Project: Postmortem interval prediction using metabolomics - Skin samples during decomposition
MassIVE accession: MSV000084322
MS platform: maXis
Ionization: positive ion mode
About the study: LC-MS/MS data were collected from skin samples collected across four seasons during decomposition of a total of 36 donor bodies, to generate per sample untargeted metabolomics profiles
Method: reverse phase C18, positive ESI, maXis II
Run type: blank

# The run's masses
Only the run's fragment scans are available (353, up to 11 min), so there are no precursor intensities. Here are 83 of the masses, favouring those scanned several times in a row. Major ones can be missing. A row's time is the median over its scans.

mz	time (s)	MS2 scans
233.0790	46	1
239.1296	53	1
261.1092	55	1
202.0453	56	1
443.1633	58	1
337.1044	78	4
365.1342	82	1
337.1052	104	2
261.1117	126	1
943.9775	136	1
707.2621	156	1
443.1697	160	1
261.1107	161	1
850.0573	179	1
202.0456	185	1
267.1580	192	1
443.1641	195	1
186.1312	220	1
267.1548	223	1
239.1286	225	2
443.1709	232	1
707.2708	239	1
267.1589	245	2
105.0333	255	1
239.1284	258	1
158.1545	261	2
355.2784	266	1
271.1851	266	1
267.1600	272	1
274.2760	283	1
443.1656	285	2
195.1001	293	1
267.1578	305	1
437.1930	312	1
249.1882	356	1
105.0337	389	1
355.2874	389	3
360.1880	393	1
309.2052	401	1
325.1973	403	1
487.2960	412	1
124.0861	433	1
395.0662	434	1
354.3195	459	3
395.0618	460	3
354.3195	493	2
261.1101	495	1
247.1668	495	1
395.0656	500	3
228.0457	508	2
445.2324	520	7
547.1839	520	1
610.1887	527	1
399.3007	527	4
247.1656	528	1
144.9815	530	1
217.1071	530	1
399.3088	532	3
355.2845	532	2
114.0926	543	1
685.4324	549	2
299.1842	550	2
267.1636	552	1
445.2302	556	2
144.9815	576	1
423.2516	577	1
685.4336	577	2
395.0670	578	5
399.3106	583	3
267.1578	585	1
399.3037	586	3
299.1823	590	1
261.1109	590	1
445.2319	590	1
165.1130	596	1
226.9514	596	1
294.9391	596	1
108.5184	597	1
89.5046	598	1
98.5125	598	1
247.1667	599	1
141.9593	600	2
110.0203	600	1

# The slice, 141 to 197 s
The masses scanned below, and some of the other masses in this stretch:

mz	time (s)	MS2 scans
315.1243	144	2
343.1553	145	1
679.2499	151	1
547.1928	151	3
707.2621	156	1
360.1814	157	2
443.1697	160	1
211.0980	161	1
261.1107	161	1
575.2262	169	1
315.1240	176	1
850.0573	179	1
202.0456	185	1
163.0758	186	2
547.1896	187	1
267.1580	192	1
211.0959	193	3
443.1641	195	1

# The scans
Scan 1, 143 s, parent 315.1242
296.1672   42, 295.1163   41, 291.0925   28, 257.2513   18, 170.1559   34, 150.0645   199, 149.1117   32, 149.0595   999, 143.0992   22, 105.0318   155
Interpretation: Likely Diethylene glycol dibenzoate, O=C(OCCOCCOC(=O)c1ccccc1)c1ccccc1 (C18H18O5, [M+H]+). This scan alone may not settle the call. Confidence 0.86.
Candidates for C18H18O5 [M+H]+, with the chance of each: Diethylene glycol dibenzoate, O=C(OCCOCCOC(=O)c1ccccc1)c1ccccc1 86% | none of these 14%
Annotated peaks: 149.0595: C9H9O2+ (piece *CCOC(=O)c1ccccc1) | 105.0318: C7H5O+ benzoyl

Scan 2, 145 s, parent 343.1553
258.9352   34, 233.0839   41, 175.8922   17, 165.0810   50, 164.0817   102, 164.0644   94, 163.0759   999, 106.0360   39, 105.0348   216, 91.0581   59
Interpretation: Likely Di(propylene glycol) dibenzoate, CC(COCC(C)OC(=O)c1ccccc1)OC(=O)c1ccccc1 (C20H22O5, [M+H]+). This scan alone may not settle the call. Confidence 0.75.
Candidates for C20H22O5 [M+H]+, with the chance of each: Di(propylene glycol) dibenzoate, CC(COCC(C)OC(=O)c1ccccc1)OC(=O)c1ccccc1 75% | 2-(2-benzoyloxypropoxy)propyl benzoate, CC(COC(=O)c1ccccc1)OCC(C)OC(=O)c1ccccc1 7% | none of these 18%
Annotated peaks: 163.0759: C10H11O2+ (piece *CC(C)OC(=O)c1ccccc1) | 105.0348: C7H5O+ benzoyl

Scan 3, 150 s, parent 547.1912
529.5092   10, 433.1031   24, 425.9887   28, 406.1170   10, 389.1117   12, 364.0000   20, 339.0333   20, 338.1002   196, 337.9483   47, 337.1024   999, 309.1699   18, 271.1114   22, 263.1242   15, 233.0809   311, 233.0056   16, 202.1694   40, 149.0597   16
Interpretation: Candidate ion formulas, none certain: C26H31N2O11+ 0.09. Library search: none.

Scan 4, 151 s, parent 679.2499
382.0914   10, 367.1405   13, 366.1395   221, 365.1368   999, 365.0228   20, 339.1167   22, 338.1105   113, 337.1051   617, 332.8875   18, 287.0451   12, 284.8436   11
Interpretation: Candidate ion formulas, none certain: C40H39O10+ 0.31. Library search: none.

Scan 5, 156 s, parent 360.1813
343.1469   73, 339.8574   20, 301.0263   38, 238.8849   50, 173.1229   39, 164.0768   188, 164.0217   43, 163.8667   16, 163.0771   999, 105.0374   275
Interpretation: Likely Di(propylene glycol) dibenzoate, CC(COCC(C)OC(=O)c1ccccc1)OC(=O)c1ccccc1 or a close isomer (C20H22O5, [M+NH4]+). Confidence 0.79. Class: Benzene and substituted derivatives. This scan alone may not settle the call.
Candidates for C20H22O5 [M+NH4]+, with the chance of each: Di(propylene glycol) dibenzoate, CC(COCC(C)OC(=O)c1ccccc1)OC(=O)c1ccccc1 46% | 2-(2-benzoyloxypropoxy)propyl benzoate, CC(COC(=O)c1ccccc1)OCC(C)OC(=O)c1ccccc1 19% | 2-(1-benzoyloxypropan-2-yloxy)propyl benzoate, CC(COC(=O)c1ccccc1)OC(C)COC(=O)c1ccccc1 9% | 3-(3-benzoyloxypropoxy)propyl benzoate, O=C(OCCCOCCCOC(=O)c1ccccc1)c1ccccc1 8% | none of these 18%
Annotated peaks: 163.0771: C10H11O2+

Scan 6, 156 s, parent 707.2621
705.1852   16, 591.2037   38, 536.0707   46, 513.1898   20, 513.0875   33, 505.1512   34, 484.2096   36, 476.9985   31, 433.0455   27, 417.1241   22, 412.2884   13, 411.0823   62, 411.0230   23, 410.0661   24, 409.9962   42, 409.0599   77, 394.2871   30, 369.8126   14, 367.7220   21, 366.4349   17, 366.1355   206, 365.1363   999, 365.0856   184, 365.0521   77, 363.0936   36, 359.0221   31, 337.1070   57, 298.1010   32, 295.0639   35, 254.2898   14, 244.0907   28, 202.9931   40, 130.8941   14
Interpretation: Formula: undetermined. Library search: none.

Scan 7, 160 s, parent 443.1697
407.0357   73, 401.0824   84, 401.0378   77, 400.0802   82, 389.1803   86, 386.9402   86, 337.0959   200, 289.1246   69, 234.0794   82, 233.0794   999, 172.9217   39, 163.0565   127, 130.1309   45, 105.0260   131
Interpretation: Ion formula probably C22H28NaO8+. This scan alone may not settle the call. Confidence 0.62.

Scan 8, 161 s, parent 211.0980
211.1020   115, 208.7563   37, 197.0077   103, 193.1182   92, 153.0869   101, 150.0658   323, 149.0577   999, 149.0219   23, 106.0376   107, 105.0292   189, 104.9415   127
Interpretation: Ion formula probably C11H15O4+. This scan alone may not settle the call. Some main peaks are unassigned, so the spectrum may be mixed.

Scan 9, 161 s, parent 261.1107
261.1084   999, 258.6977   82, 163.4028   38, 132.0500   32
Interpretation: Ion formula probably C13H18NaO4+. Another ion of the same compound would help confirm this.

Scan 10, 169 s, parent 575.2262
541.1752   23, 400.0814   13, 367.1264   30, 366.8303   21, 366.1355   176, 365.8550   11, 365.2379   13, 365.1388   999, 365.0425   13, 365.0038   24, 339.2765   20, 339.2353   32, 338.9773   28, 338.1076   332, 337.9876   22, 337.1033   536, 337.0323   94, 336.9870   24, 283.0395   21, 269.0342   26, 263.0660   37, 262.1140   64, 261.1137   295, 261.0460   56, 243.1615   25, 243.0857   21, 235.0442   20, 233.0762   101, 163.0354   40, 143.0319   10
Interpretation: Ion C31H36NaO9+, likely [M+Na]+ of C31H36O9; structure open. Confidence 0.78.
Annotated peaks: 337.1033: C18H18NaO5+ | 261.1137: C15H17O4+ | 233.0762: C11H14NaO4+ | 163.0354: C7H8NaO3+

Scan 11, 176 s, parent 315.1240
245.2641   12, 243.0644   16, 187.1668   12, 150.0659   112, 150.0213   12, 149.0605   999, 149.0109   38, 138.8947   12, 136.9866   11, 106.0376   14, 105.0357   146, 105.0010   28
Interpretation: Likely Diethylene glycol dibenzoate, O=C(OCCOCCOC(=O)c1ccccc1)c1ccccc1 (C18H18O5, [M+H]+). Confidence 0.89.
Candidates for C18H18O5 [M+H]+, with the chance of each: Diethylene glycol dibenzoate, O=C(OCCOCCOC(=O)c1ccccc1)c1ccccc1 89% | none of these 11%
Annotated peaks: 149.0605: C9H9O2+ (piece *CCOC(=O)c1ccccc1)

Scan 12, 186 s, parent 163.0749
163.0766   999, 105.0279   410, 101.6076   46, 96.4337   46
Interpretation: Ion formula C10H11O2+; adduct and structure open. This scan alone may not settle the call.

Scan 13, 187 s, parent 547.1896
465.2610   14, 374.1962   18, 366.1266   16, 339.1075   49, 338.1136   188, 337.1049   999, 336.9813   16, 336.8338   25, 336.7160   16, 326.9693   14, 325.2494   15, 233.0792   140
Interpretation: Candidate ion formulas, none certain: C26H31N2O11+ 0.14. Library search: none.

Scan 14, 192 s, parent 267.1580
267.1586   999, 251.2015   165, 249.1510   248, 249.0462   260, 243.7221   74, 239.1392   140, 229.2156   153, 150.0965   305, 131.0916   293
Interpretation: Ion formula probably C15H23O4+. This scan alone may not settle the call. Some main peaks are unassigned, so the spectrum may be mixed.

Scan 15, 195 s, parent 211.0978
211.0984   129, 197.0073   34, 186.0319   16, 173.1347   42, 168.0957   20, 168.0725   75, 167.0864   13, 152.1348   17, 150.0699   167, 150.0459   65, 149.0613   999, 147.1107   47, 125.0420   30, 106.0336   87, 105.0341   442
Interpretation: Likely 2-(2-Hydroxyethoxy)ethyl benzoate, O=C(OCCOCCO)c1ccccc1 (C11H14O4, [M+H]+). Confidence 0.76. Class: Benzene and substituted derivatives. This scan alone may not settle the call.
Candidates for C11H14O4 [M+H]+, with the chance of each: 2-(2-Hydroxyethoxy)ethyl benzoate, O=C(OCCOCCO)c1ccccc1 76% | none of these 24%
Annotated peaks: 211.0984: precursor | 149.0613: C9H9O2+ (piece *CCOC(=O)c1ccccc1) | 105.0341: C7H5O+ benzoyl

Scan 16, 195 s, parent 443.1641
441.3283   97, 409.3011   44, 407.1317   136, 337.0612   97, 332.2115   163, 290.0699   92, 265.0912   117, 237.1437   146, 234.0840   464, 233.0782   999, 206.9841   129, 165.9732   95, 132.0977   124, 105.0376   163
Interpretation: Ion formula probably C22H28NaO8+. This scan alone may not settle the call. Confidence 0.83.
Annotated peaks: 237.1437: C12H22NaO3+ | 233.0782: C11H14NaO4+

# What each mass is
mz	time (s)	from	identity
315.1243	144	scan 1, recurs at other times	likely Diethylene glycol dibenzoate, C18H18O5 [M+H]+, usually a lab contaminant (perhaps background, or a peak's tail)
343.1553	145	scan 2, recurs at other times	likely Di(propylene glycol) dibenzoate, C20H22O5 [M+H]+, usually a lab contaminant (perhaps background, or a peak's tail)
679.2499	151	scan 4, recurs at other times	no label (perhaps background, or a peak's tail)
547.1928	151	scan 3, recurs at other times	no label (perhaps background, or a peak's tail)
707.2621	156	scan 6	no label
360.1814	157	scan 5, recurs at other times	likely Di(propylene glycol) dibenzoate or an isomer, C20H22O5 [M+NH4]+, usually a lab contaminant (perhaps background, or a peak's tail)
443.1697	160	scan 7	tentatively C22H28NaO8+
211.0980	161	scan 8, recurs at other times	tentatively C11H15O4+ (the spectrum may be mixed) (perhaps background, or a peak's tail)
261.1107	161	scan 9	tentatively C13H18NaO4+
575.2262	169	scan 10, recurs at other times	probably C31H36O9 [M+Na]+ (perhaps background, or a peak's tail)
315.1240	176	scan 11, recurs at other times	likely Diethylene glycol dibenzoate, C18H18O5 [M+H]+, usually a lab contaminant (perhaps background, or a peak's tail)
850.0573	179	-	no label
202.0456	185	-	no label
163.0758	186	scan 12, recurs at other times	probably C10H11O2+ (perhaps background, or a peak's tail)
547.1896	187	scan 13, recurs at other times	no label (perhaps background, or a peak's tail)
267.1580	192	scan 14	tentatively C15H23O4+ (the spectrum may be mixed)
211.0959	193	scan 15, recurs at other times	likely 2-(2-Hydroxyethoxy)ethyl benzoate, C11H14O4 [M+H]+, usually a lab contaminant (perhaps background, or a peak's tail)
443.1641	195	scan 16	tentatively C22H28NaO8+